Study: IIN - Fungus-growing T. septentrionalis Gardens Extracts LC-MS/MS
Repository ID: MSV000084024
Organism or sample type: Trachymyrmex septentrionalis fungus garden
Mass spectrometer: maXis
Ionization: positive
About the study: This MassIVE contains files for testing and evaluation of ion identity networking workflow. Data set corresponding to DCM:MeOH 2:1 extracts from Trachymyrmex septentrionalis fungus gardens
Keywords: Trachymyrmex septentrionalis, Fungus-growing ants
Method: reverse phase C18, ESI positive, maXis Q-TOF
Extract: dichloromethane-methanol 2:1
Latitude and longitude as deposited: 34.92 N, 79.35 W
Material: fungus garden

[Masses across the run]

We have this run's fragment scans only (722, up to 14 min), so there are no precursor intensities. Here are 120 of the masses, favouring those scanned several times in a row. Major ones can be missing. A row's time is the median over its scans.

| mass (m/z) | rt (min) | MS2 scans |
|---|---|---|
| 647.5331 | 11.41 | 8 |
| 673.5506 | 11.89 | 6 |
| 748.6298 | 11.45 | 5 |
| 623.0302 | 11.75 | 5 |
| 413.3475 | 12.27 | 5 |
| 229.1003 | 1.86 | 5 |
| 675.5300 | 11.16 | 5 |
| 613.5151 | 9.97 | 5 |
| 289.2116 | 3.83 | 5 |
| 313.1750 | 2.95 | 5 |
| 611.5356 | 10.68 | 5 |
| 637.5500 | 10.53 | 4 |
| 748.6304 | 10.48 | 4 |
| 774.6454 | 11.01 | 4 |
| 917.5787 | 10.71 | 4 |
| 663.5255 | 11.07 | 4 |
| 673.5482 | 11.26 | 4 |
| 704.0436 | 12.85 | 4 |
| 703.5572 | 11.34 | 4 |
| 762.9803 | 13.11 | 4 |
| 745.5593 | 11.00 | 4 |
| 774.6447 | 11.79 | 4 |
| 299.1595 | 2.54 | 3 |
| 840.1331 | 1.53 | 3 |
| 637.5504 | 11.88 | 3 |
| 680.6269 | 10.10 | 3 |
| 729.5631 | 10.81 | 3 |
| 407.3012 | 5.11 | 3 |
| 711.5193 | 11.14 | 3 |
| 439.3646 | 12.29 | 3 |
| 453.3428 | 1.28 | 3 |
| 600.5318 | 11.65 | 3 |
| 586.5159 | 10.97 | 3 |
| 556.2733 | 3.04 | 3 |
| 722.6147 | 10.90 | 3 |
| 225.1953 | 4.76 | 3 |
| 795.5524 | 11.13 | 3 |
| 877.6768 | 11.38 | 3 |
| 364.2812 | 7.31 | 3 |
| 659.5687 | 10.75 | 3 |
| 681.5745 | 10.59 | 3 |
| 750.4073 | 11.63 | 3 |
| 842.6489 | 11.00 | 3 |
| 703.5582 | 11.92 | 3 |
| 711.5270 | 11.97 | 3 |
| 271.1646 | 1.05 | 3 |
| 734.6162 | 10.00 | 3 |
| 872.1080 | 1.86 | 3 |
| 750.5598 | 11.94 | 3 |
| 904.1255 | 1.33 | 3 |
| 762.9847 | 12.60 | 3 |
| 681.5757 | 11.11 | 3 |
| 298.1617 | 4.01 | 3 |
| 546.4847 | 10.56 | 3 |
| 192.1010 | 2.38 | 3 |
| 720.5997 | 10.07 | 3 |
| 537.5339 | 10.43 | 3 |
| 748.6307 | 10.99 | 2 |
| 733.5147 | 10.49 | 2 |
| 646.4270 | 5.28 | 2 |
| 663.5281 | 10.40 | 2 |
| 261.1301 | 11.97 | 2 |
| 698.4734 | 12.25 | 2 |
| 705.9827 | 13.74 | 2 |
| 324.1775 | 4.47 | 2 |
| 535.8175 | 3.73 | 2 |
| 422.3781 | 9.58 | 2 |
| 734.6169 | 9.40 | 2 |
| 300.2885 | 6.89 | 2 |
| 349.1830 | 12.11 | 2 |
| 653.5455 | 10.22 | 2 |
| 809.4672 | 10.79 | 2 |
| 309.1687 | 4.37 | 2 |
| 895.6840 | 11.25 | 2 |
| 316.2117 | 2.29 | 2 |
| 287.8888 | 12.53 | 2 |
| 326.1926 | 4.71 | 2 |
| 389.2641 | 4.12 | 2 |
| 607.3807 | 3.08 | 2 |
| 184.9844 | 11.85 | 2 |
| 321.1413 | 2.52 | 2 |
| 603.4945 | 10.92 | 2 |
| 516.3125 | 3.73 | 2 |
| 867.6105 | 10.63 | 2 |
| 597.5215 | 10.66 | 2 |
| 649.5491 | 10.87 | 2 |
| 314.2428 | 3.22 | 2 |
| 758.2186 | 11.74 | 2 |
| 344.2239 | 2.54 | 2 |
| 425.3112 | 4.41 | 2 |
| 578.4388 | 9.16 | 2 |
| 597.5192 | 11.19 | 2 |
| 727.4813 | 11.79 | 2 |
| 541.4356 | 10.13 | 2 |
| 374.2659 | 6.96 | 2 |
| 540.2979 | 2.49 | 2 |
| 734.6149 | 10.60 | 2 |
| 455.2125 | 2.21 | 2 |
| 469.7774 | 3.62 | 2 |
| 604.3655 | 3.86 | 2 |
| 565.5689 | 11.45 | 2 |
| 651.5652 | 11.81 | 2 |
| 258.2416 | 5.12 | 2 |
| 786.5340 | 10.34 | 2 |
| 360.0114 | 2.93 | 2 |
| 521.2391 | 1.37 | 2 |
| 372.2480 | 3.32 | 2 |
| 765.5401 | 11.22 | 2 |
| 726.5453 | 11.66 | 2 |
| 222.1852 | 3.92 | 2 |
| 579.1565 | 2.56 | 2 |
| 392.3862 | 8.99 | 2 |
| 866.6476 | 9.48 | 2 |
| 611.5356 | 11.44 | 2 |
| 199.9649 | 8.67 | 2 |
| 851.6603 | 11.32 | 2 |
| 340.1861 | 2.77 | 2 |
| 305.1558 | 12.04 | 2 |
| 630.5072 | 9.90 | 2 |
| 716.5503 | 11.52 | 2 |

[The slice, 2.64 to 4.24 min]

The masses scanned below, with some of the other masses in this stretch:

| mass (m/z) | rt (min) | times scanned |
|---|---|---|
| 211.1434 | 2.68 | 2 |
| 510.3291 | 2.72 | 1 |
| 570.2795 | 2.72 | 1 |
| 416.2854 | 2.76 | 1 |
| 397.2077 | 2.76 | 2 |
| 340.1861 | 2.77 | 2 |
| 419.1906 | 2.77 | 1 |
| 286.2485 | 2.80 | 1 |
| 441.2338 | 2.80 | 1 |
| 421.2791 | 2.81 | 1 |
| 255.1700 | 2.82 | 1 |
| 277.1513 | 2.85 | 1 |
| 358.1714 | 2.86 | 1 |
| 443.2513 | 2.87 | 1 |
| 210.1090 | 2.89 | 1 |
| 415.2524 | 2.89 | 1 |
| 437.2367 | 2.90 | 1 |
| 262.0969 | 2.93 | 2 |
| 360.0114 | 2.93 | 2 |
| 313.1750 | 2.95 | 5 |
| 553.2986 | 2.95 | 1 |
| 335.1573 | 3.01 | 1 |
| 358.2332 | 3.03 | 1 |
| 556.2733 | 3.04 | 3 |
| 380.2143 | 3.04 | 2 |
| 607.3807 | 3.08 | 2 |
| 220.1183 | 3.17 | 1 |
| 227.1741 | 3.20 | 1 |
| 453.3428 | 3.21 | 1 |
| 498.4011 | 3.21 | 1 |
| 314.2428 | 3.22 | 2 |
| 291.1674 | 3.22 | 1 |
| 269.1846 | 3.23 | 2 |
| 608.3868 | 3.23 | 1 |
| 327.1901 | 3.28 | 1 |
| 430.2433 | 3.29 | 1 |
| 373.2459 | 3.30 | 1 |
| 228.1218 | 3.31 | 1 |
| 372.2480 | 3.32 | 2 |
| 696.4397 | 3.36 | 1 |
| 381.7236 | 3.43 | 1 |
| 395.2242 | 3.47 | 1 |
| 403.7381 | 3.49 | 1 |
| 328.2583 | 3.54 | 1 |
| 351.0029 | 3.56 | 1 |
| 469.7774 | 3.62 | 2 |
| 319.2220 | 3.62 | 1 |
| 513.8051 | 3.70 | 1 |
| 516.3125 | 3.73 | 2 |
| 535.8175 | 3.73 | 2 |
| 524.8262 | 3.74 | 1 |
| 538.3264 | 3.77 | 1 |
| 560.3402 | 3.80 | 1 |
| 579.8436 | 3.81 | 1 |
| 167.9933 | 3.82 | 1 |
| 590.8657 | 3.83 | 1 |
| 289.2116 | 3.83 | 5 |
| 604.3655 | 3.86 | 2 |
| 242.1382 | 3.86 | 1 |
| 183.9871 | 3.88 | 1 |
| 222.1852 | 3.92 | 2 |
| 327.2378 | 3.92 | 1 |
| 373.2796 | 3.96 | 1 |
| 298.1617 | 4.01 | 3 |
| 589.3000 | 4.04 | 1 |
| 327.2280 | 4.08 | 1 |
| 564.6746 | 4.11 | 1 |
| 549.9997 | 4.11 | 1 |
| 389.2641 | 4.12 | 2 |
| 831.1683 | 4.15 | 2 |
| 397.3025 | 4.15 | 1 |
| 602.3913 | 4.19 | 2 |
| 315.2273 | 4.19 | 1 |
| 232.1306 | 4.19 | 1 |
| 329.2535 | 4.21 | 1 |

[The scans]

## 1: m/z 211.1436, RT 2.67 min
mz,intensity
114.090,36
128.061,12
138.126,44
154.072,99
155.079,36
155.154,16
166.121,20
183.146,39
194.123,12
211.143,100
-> Assigned product ions: 155.154 C9H19N2+, 114.090 C6H12NO+. The ion is C11H19N2O2+. Some main peaks are unassigned, so the spectrum may be mixed.

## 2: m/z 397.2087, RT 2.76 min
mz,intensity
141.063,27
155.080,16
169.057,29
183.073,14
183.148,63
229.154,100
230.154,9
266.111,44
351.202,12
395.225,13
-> Fragment formulas: 351.202 C17H27N4O4+, 229.154 C11H21N2O3+, 183.148 C10H19N2O+. Ion C18H29N4O6+, likely [M+H]+ of C18H28N4O6; structure open. Estimated probability 0.91. Likely class: Polypeptides.
Possible structures for C18H28N4O6 [M+H]+ (probability):
- CCC(C)C(NC(=O)C1CCCN1C(=O)CNC(=O)C1CCC(=O)N1)C(=O)O (in silico) 0.12
- CC(C)CC(NC(=O)C1CCCN1C(=O)CNC(=O)C1CCC(=O)N1)C(=O)O (in silico) 0.06
- not listed 0.82

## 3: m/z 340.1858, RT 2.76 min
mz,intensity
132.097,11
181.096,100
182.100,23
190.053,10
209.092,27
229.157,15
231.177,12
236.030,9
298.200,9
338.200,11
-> Peaks explained: 209.092 C10H13N2O3+, 181.096 C9H13N2O2+. Ion formula probably C16H26N3O5+. Estimated probability 0.57.

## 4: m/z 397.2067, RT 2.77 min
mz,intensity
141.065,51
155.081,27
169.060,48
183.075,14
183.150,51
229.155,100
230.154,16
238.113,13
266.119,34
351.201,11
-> Fragment formulas: 266.119 C17H16NO2+, 229.155 C11H21N2O3+, 183.150 C10H19N2O+, 169.060 C7H9N2O3+, 155.081 C7H11N2O2+, 141.065 C6H9N2O2+. Ion C18H29N4O6+, likely [M+H]+ of C18H28N4O6; structure open. Estimated probability 0.91. Likely class: Polypeptides.
Possible structures for C18H28N4O6 [M+H]+ (probability):
- CCC(C)C(NC(=O)C1CCCN1C(=O)CNC(=O)C1CCC(=O)N1)C(=O)O (in silico) 0.12
- CC(C)CC(NC(=O)C1CCCN1C(=O)CNC(=O)C1CCC(=O)N1)C(=O)O (in silico) 0.06
- not listed 0.82

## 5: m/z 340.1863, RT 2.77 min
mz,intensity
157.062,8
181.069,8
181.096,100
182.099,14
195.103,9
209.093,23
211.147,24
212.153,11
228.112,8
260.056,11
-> Ion formula probably C16H26N3O5+. Estimated probability 0.58.

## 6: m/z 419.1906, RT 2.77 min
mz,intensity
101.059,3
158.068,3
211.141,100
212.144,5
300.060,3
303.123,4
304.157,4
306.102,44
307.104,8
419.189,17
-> Elutes with scan 2, and together they fit one molecule, C18H28N4O6, as [M+H]+ there and [M+Na]+ here. That would make the ion C18H28N4NaO6+.

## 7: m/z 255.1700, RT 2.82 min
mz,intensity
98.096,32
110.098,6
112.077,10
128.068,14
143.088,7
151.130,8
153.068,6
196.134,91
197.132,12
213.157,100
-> Small ions: 112.077 C6H10NO+, 98.096 C6H12N+.

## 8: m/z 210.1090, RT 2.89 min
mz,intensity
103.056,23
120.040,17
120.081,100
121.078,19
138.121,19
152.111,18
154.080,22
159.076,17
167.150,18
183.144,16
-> Unknown.

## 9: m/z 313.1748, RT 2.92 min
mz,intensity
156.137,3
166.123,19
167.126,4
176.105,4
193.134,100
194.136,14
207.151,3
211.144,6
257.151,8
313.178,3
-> Ranked ion formulas (unconfirmed): C15H25N2O5+ 0.81. The first would be C15H24N2O5 as [M+H]+. Under C15H25N2O5+: assigned product ions: 257.151 C12H21N2O4+, 193.134 C11H17N2O+, 166.123 C10H16NO+.

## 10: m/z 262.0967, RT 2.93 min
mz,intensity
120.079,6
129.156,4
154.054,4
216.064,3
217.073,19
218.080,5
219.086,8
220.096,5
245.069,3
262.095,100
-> Precursor loses NH3 to 245.069. Ion formula probably C16H12N3O+. This scan alone may not settle the call.

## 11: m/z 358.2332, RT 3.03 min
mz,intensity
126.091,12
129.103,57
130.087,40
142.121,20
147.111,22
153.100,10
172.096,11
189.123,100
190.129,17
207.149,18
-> Assigned ions: 189.123 C8H17N2O3+, 129.103 C6H13N2O+. Ion C17H32N3O5+, likely [M+H]+ of C17H31N3O5; structure open. Estimated probability 0.74.

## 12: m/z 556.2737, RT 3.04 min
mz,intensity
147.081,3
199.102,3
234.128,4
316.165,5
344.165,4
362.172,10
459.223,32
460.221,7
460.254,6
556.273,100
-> Unknown.

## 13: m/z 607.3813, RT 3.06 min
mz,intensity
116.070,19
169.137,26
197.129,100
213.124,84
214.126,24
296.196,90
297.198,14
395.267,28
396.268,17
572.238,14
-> Fragments: 296.196 C15H26N3O3+, 213.124 C10H17N2O3+, 197.129 C10H17N2O2+, 116.070 C5H10NO2+. Tentatively CC(C)C(NC(=O)C1CCCN1)C(=O)NC(C(=O)NC(C(=O)N1CCCC1C(=O)N1CCCC1C(=O)O)C(C)C)C(C)C or a related isomer (C30H50N6O7, [M+H]+). Estimated probability 0.60. Likely class: Polypeptides.

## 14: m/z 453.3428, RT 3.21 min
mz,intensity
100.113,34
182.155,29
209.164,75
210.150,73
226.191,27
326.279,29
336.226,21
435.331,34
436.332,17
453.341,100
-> Assigned ions: 210.150 C12H20NO2+, 209.164 C12H21N2O+. The ion is C24H45N4O4+. Estimated probability 1.00. Likely class: Lactams.

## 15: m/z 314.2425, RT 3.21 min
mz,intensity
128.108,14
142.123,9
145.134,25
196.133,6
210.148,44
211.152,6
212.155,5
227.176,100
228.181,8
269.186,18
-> Precursor loses C2H7N to 269.186. Small ions: 128.108 C7H14NO+. Ranked ion formulas (unconfirmed): C16H32N3O3+ 0.42.

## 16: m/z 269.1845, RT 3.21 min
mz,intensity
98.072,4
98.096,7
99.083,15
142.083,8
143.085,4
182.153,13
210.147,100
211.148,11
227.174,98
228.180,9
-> Precursor loses C2H2O to 227.174. Small ions: 98.096 C6H12N+. Ranked ion formulas (unconfirmed): C14H25N2O3+ 0.21.

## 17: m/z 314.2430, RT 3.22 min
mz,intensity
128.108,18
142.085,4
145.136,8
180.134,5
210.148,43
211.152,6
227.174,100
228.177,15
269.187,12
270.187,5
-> Precursor loses C2H7N to 269.187. Small ions: 128.108 C7H14NO+. Ranked ion formulas (unconfirmed): C16H32N3O3+ 0.30.

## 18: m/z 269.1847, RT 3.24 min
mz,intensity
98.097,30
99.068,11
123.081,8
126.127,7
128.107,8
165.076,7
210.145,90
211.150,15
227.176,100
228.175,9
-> Small ions: 126.127 C8H16N+, 123.081 C8H11O+, 98.097 C6H12N+.

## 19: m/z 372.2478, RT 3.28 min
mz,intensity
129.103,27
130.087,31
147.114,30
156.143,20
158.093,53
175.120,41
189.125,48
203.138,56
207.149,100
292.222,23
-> Ion C18H34N3O5+, likely [M+H]+ of C18H33N3O5; structure open. This scan alone may not settle the call. Estimated probability 0.75.

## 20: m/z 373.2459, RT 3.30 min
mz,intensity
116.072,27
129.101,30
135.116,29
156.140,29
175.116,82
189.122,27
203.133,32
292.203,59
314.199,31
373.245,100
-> No confident match or formula.

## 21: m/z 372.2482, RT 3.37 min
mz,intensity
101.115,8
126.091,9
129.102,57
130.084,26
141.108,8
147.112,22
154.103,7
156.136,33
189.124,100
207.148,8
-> Peaks explained: 207.148 C12H19N2O+, 189.124 C8H17N2O3+, 147.112 C6H15N2O2+, 129.102 C6H13N2O+, 126.091 C7H12NO+. Ion C18H34N3O5+, likely [M+H]+ of C18H33N3O5; structure open. Estimated probability 0.81.

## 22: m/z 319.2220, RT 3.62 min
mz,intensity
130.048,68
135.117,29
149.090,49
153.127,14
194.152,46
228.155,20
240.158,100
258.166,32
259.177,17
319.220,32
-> Small ions: 135.117 C10H15+.

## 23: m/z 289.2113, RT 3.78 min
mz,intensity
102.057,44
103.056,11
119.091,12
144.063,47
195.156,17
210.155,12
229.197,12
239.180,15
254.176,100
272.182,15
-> Ion formula probably C14H29N2O4+. Some main peaks are unassigned, so the spectrum may be mixed.

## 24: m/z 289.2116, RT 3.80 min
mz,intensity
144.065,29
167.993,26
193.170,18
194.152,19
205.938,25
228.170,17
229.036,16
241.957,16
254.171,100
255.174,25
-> Assigned product ions: 193.170 C12H21N2+, 144.065 C6H10NO3+. Ion formula probably C14H29N2O4+. Some main peaks are unassigned, so the spectrum may be mixed.

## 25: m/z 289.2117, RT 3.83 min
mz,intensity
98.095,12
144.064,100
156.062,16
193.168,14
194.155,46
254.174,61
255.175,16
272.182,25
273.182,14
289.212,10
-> Precursor loses H2O + NH3 to 254.174. Assigned ions: 273.182 C13H25N2O4+, 254.174 C14H24NO3+, 194.155 C12H20NO+. Ion C14H29N2O4+, likely [M+H]+ of C14H28N2O4; structure open.

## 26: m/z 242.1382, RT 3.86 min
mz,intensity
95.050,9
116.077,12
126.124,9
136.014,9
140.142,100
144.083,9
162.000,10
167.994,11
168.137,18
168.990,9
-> Precursor loses C2H2O3 to 168.137. Ion formula probably C12H20NO4+. Estimated probability 0.62.

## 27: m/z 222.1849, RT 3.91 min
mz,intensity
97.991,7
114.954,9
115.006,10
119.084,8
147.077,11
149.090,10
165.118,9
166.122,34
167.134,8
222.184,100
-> Precursor loses C4H8 to 166.122. Ion formula probably C14H24NO+.

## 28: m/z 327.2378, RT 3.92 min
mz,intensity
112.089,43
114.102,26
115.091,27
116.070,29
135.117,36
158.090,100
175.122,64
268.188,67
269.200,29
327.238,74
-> Assigned ions: 175.122 C11H15N2+, 135.117 C10H15+. Ion C16H31N4O3+, likely [M+H]+ of C16H30N4O3; structure open.

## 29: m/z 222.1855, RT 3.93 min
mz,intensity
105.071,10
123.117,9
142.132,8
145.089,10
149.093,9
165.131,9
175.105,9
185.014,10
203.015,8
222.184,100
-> Assigned ions: 123.117 C9H15+, 105.071 C8H9+. Ion formula probably C14H24NO+.

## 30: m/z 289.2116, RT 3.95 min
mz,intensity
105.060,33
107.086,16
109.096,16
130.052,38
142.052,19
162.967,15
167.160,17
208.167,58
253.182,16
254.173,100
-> Precursor loses H2O + NH3 to 254.173. Fragment formulas: 254.173 C14H24NO3+, 107.086 C8H11+. Ion formula probably C14H29N2O4+.

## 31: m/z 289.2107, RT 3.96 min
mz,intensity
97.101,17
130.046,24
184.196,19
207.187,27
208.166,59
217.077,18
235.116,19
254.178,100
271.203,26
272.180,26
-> Ion formula probably C14H29N2O4+. This scan alone may not settle the call. Some main peaks are unassigned, so the spectrum may be mixed.

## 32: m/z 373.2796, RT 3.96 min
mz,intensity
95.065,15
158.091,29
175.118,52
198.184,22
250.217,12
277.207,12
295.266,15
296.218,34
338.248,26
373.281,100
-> Peaks explained: 250.217 C16H28NO+, 198.184 C12H24NO+, 175.118 C6H15N4O2+. Ion C18H37N4O4+, likely [M+H]+ of C18H36N4O4; structure open.

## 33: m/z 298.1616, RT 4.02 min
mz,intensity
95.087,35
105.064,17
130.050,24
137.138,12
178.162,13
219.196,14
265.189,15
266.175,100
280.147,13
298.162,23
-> Small ions: 130.050 C5H8NO3+, 95.087 C7H11+.

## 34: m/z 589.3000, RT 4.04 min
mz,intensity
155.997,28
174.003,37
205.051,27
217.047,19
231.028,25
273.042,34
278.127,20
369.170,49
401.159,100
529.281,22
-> Precursor loses C2H4O2 to 529.281.

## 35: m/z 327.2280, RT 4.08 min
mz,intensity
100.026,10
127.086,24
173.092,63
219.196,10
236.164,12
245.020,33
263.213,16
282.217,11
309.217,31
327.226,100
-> Precursor loses H2O to 309.217, CH2O2 + H2O to 263.213, C3H9NO2 to 236.164.

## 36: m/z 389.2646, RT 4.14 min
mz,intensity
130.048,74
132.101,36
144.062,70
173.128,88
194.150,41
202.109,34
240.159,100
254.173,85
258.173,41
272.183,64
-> No confident match or formula.

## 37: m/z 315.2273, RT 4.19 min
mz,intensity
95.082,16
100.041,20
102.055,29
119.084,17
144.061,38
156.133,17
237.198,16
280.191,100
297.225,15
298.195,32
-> Precursor loses H2O + NH3 to 280.191. Small ions: 102.055 C4H8NO2+.

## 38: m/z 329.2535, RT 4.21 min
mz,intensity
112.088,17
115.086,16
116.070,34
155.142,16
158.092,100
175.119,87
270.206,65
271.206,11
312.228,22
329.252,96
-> Fragments: 270.206 C15H28NO3+, 175.119 C6H15N4O2+, 158.092 C6H12N3O2+. C10:0 N-Acyl Arginine, C16H32N4O3, [M+H]+, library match (level 2). SMILES CCCCCCCCCC(=O)NC(CCCN=C(N)N)C(=O)O

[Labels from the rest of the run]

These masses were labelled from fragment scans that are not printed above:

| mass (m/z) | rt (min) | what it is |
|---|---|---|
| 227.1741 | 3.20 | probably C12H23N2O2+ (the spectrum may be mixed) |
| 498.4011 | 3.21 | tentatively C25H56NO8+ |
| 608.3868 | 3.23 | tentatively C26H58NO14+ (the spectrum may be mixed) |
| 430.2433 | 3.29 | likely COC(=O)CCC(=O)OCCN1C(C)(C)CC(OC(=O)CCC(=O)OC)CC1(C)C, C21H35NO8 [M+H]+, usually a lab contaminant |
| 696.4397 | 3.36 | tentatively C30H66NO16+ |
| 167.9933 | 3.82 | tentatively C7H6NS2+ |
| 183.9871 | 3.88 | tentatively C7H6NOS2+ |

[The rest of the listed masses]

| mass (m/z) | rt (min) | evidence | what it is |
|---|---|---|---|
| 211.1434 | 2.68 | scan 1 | probably C11H19N2O2+ (the spectrum may be mixed) |
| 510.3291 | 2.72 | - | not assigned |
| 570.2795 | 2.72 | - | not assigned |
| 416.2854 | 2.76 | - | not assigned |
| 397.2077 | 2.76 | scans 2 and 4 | probably C18H28N4O6 [M+H]+ |
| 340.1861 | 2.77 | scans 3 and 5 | tentatively C16H26N3O5+ |
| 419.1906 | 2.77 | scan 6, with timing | probably [M+Na]+ of the molecule that gives 397.2077 (C18H28N4O6) |
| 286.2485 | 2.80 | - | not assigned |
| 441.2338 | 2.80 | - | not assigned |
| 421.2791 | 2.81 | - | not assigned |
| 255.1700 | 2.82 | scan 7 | not assigned |
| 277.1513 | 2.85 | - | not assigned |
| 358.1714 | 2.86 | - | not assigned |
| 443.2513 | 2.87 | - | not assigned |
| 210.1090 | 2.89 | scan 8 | not assigned |
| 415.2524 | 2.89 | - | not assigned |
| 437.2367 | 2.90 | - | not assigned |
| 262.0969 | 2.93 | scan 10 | tentatively C16H12N3O+ |
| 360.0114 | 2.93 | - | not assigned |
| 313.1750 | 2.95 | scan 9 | not assigned |
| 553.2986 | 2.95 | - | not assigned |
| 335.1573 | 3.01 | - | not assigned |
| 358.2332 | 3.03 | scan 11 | probably C17H31N3O5 [M+H]+ |
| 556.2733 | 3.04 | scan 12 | not assigned |
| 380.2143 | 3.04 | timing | probably [M+Na]+ of the molecule that gives 358.2332 (C17H31N3O5) |
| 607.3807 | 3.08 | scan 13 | tentatively CC(C)C(NC(=O)C1CCCN1)C(=O)NC(C(=O)NC(C(=O)N1CCCC1C(=O)N1CCCC1C(=O)O)C(C)C)C(C)C or an isomer, C30H50N6O7 [M+H]+ |
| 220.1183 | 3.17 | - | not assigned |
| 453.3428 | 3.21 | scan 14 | C24H45N4O4+ |
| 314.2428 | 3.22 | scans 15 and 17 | not assigned |
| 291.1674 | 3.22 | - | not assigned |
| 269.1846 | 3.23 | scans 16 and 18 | not assigned |
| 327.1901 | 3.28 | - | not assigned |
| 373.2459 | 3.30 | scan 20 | not assigned |
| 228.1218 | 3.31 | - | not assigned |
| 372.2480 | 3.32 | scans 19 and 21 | probably C18H33N3O5 [M+H]+ |
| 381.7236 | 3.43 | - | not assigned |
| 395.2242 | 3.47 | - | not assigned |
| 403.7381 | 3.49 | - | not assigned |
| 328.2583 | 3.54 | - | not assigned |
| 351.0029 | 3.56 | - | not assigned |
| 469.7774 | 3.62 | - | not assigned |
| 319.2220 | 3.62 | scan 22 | not assigned |
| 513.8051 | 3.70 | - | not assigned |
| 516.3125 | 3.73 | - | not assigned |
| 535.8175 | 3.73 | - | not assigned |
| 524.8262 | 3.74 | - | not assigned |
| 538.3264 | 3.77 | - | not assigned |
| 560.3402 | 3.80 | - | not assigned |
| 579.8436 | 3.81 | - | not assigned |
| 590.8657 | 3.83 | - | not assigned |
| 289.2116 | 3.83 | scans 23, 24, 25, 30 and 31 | probably C14H28N2O4 [M+H]+ |
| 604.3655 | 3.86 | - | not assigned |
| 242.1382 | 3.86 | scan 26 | tentatively C12H20NO4+ |
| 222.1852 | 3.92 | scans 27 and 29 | tentatively C14H24NO+ |
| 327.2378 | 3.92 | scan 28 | probably C16H30N4O3 [M+H]+ |
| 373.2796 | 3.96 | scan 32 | probably C18H36N4O4 [M+H]+ |
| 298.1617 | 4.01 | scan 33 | not assigned |
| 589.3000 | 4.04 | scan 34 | not assigned |
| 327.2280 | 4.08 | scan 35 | not assigned |
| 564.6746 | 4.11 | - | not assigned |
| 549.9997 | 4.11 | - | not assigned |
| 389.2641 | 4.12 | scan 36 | not assigned |
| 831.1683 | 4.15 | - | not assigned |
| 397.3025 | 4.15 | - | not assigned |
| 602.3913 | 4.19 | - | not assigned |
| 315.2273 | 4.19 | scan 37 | not assigned |
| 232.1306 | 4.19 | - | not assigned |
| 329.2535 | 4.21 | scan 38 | putatively C10:0 N-Acyl Arginine, C16H32N4O3 [M+H]+ |

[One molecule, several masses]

- At 2.76 min, 2 masses probably come from one molecule, C18H28N4O6: 397.2077 [M+H]+ and 419.1906 [M+Na]+.
- At 3.03 min, 2 masses probably come from one molecule, C17H31N3O5: 358.2332 [M+H]+ and 380.2143 [M+Na]+.